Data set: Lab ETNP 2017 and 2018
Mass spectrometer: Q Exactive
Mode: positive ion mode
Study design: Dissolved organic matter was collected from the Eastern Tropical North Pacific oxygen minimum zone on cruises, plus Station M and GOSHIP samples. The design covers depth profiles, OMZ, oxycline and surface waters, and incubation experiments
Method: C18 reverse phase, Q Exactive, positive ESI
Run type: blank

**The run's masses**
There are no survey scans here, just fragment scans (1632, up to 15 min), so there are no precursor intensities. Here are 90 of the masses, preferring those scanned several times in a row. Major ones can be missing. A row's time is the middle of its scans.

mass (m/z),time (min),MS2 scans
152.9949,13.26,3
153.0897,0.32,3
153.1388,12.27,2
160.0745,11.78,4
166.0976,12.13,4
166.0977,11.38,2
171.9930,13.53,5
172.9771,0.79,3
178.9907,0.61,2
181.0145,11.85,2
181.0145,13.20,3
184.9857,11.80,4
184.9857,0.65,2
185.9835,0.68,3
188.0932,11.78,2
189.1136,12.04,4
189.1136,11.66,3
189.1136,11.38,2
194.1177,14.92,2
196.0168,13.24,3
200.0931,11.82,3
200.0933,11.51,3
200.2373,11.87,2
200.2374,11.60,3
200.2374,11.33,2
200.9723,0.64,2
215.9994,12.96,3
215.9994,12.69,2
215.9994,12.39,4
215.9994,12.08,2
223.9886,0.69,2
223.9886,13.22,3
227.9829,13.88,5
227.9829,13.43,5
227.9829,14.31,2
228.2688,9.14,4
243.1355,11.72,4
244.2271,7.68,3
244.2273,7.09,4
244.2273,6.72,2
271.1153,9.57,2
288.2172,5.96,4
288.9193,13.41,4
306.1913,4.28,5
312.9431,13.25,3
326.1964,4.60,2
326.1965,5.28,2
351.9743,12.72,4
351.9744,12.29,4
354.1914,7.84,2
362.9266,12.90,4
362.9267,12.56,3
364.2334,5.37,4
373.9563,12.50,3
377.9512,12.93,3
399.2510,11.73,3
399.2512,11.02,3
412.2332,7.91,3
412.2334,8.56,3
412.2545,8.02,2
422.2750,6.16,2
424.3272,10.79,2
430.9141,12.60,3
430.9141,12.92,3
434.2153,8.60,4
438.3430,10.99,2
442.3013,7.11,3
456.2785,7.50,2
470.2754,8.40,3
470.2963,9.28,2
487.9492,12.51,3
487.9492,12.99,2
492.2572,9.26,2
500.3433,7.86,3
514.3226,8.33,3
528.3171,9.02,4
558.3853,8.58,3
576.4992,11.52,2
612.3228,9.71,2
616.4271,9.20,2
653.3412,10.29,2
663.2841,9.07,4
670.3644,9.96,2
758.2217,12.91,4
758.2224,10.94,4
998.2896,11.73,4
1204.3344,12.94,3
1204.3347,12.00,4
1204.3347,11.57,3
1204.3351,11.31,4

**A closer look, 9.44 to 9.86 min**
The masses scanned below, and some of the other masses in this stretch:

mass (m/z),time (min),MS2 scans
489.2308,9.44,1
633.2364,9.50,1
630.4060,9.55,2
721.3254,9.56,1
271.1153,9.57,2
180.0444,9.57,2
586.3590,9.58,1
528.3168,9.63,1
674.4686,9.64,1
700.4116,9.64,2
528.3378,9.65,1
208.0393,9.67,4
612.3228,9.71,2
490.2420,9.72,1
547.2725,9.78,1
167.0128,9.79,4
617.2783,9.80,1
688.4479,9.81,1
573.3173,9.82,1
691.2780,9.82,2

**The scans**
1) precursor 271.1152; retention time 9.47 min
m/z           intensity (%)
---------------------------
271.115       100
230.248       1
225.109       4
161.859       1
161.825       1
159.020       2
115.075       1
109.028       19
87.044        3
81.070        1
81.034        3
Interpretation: Ion formula probably C11H20NaO6+. Another ion of the same compound would help confirm this.
Peak formulas, by exact mass: 81.034 = C5H5O+; 81.070 = C6H9+ (loss of C5H11NaO6); 87.044 = C4H7O2+ (loss of C7H13NaO4); 109.028 = C6H5O2+; 115.075 = C6H11O2+ (loss of C5H9NaO4); 225.109 = C10H18NaO4+ (loss of CH2O2); 271.115 = C11H20NaO6+ (precursor)

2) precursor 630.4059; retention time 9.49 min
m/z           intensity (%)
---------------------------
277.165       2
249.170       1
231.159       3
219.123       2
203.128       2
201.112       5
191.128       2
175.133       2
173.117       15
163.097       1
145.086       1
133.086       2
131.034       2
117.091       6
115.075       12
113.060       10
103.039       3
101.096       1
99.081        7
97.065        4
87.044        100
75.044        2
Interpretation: C29H60NO13+; most likely C29H56O13 as [M+NH4]+. No structure assigned.
Peak formulas, by exact mass: 87.044 = C4H7O2+; 99.081 = C6H11O+; 113.060 = C6H9O2+; 115.075 = C6H11O2+; 117.091 = C6H13O2+; 173.117 = C9H17O3+; 201.112 = C10H17O4+

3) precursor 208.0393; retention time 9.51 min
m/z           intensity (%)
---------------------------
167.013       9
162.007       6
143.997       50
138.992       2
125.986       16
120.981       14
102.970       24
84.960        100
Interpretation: Probably not a sample metabolite as such: calcium adduct ion, CaC7H10N3O2+.

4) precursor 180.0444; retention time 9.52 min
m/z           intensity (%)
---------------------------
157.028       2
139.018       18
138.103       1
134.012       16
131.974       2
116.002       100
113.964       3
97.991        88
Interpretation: Probably not a sample metabolite as such: calcium adduct ion, CaC6H10N3O+.

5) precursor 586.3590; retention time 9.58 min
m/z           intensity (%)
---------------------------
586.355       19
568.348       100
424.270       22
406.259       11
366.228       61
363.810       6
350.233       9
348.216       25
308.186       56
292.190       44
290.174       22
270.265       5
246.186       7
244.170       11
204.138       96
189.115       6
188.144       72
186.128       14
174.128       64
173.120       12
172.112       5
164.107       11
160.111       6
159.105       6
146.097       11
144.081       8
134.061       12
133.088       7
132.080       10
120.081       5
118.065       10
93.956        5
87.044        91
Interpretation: Ion formula probably C30H52NO10+.
Peak formulas, by exact mass: 87.044 = C4H7O2+; 118.065 = C8H8N+; 120.081 = C8H10N+; 132.080 = C9H10N+; 134.061 = C8H8NO+; 144.081 = C10H10N+; 146.097 = C10H12N+; 164.107 = C10H14NO+; 172.112 = C12H14N+; 173.120 = C12H15N+•; 174.128 = C12H16N+; 186.128 = C13H16N+; 188.144 = C13H18N+; 204.138 = C13H18NO+; 244.170 = C16H22NO+; 246.186 = C16H24NO+; 290.174 = C17H24NO3+; 292.190 = C17H26NO3+; 308.186 = C17H26NO4+; 348.216 = C20H30NO4+; 350.233 = C20H32NO4+; 366.228 = C20H32NO5+; 406.259 = C23H36NO5+ (loss of C7H16O5); 424.270 = C23H38NO6+ (loss of C7H14O4); 568.348 = C30H50NO9+ (loss of H2O); 586.355 = C30H52NO10+ (precursor)

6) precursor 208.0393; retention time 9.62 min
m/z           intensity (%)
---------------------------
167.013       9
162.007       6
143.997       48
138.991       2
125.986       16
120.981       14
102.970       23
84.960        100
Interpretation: Probably not a sample metabolite as such: calcium adduct ion, CaC7H10N3O2+.

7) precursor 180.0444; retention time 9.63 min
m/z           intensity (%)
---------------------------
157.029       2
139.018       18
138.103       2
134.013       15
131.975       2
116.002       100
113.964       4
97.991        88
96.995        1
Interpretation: Probably not a sample metabolite as such: calcium adduct ion, CaC6H10N3O+.

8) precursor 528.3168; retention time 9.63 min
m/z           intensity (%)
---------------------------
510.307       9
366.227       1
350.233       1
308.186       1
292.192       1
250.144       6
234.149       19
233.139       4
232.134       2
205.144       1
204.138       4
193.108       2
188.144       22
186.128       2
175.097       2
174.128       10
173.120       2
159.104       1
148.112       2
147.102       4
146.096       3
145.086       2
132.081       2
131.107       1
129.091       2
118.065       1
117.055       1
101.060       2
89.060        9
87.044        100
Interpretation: Ion formula probably C27H46NO9+.
Peak formulas, by exact mass: 87.044 = C4H7O2+; 89.060 = C4H9O2+; 174.128 = C12H16N+; 188.144 = C13H18N+; 204.138 = C13H18NO+; 234.149 = C14H20NO2+; 250.144 = C14H20NO3+; 510.307 = C27H44NO8+ (loss of H2O)

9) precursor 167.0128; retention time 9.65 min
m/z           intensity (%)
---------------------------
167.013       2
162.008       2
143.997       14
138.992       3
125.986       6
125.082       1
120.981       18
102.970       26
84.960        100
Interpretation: Reads as inorganic or metal-containing ion.

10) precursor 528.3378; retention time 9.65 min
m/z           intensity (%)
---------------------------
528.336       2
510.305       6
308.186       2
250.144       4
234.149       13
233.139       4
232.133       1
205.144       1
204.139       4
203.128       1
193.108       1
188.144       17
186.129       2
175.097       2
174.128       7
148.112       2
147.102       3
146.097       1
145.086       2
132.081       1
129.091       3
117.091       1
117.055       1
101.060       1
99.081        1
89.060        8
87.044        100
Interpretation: Composition C24H50NO11+; not identified further.
Peak formulas, by exact mass: 87.044 = C4H7O2+; 89.060 = C4H9O2+; 174.128 = C12H16N+; 188.144 = C13H18N+; 234.149 = C14H20NO2+; 250.144 = C14H20NO3+; 528.336 = C24H50NO11+ (precursor)

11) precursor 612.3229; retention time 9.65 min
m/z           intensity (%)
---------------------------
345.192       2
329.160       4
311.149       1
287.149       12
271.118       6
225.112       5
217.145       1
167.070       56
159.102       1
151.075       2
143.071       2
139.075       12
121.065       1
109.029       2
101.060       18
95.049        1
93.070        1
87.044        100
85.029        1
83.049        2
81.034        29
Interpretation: C27H50NO14+; most likely C27H46O14 as [M+NH4]+. No structure assigned.
Peak formulas, by exact mass: 81.034 = C5H5O+; 87.044 = C4H7O2+; 101.060 = C5H9O2+; 139.075 = C8H11O2+; 167.070 = C9H11O3+; 225.112 = C12H17O4+; 271.118 = C13H19O6+; 287.149 = C14H23O6+; 329.160 = C16H25O7+

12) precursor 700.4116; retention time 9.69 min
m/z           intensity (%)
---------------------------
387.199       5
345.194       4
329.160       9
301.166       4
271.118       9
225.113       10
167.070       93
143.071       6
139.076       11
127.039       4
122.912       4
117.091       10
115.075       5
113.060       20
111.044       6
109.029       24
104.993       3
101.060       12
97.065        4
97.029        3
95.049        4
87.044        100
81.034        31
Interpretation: Tentative formulas, best first: C32H62NO15+, score 0.54. Top candidate: [M+NH4]+ of C32H58O15. Assuming C32H62NO15+: assigned ions: 329.160 C16H25O7+, 301.166 C15H25O6+, 271.118 C13H19O6+, 225.113 C12H17O4+, 167.070 C9H11O3+, 143.071 C7H11O3+, 139.076 C8H11O2+, 127.039 C6H7O3+, 117.091 C6H13O2+, 115.075 C6H11O2+, 113.060 C6H9O2+, 111.044 C6H7O2+, 109.029 C6H5O2+, 101.060 C5H9O2+, 97.065 C6H9O+, 95.049 C6H7O+, 87.044 C4H7O2+, 81.034 C5H5O+.

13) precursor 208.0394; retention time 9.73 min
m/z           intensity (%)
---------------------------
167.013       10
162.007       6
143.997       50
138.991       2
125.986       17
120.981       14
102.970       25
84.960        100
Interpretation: Probably not a sample metabolite as such: calcium adduct ion, CaC7H10N3O2+.

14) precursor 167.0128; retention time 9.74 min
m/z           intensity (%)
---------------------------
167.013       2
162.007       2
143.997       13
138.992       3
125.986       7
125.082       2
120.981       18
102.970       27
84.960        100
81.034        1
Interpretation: Reads as inorganic or metal-containing ion.

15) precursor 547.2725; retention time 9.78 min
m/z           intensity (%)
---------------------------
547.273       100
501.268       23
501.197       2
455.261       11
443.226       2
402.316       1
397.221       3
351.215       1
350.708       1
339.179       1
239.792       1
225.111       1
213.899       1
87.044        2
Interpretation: Ion formula probably C24H44NaO12+.
Peak formulas, by exact mass: 87.044 = C4H7O2+; 225.111 = C12H17O4+; 339.179 = C16H28NaO6+; 351.215 = C18H32NaO5+ (loss of C6H12O7); 443.226 = C20H36NaO9+ (loss of C4H8O3); 455.261 = C22H40NaO8+ (loss of C2H4O4); 501.268 = C23H42NaO10+ (loss of CH2O2); 547.273 = C24H44NaO12+ (precursor)

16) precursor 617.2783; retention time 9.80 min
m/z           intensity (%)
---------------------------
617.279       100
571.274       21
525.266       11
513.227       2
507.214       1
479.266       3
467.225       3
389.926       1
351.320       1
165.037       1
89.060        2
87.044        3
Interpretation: C27H46NaO14+; most likely C27H46O14 as [M+Na]+. No structure assigned. Another ion of the same compound would help confirm this.
Peak formulas, by exact mass: 87.044 = C4H7O2+; 89.060 = C4H9O2+; 467.225 = C22H36NaO9+ (loss of C5H10O5); 479.266 = C26H39O8+; 525.266 = C25H42NaO10+ (loss of C2H4O4); 571.274 = C26H44NaO12+ (loss of CH2O2); 617.279 = C27H46NaO14+ (precursor)

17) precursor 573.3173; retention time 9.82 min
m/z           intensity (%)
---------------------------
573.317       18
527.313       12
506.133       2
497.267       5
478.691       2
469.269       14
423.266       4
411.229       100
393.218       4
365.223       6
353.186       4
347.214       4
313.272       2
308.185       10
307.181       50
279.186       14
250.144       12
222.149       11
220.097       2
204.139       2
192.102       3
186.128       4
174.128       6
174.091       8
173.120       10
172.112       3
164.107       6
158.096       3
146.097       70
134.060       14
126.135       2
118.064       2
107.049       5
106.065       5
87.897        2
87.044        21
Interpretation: C31H45N2O8+; most likely C31H44N2O8 as [M+H]+. No structure assigned.
Peak formulas, by exact mass: 87.044 = C4H7O2+; 106.065 = C7H8N+; 107.049 = C7H7O+; 134.060 = C8H8NO+; 146.097 = C10H12N+; 164.107 = C10H14NO+; 173.120 = C12H15N+•; 174.091 = C11H12NO+; 174.128 = C12H16N+; 186.128 = C13H16N+; 222.149 = C13H20NO2+; 250.144 = C14H20NO3+; 279.186 = C19H23N2+; 307.181 = C20H23N2O+; 347.214 = C23H27N2O+; 365.223 = C23H29N2O2+; 411.229 = C24H31N2O4+ (loss of C7H14O4); 469.269 = C27H37N2O5+ (loss of C4H8O3); 497.267 = C28H37N2O6+ (loss of C3H8O2); 527.313 = C30H43N2O6+ (loss of CH2O2); 573.317 = C31H45N2O8+ (precursor)

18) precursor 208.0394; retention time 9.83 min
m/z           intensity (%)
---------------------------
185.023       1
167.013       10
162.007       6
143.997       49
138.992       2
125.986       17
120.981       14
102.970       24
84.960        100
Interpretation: Probably not a sample metabolite as such: calcium adduct ion, CaC7H10N3O2+.

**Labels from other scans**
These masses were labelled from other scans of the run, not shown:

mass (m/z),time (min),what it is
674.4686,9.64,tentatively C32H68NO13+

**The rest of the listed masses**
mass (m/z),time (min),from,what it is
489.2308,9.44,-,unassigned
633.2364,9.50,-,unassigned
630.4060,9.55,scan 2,probably C29H56O13 [M+NH4]+
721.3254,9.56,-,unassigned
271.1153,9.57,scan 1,tentatively C11H20NaO6+
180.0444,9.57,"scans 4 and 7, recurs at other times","probably a calcium adduct ion (perhaps background, or a peak's tail)"
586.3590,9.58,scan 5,tentatively C30H52NO10+
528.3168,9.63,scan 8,tentatively C27H46NO9+
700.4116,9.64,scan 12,unassigned
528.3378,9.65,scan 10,C24H50NO11+
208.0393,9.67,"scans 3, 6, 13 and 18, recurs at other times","probably a calcium adduct ion (perhaps background, or a peak's tail)"
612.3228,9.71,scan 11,probably C27H46O14 [M+NH4]+
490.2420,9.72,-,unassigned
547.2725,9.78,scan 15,tentatively C24H44NaO12+
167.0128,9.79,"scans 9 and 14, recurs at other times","probably an inorganic or metal-containing ion (perhaps background, or a peak's tail)"
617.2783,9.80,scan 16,probably C27H46O14 [M+Na]+
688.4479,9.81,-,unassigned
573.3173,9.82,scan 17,probably C31H44N2O8 [M+H]+
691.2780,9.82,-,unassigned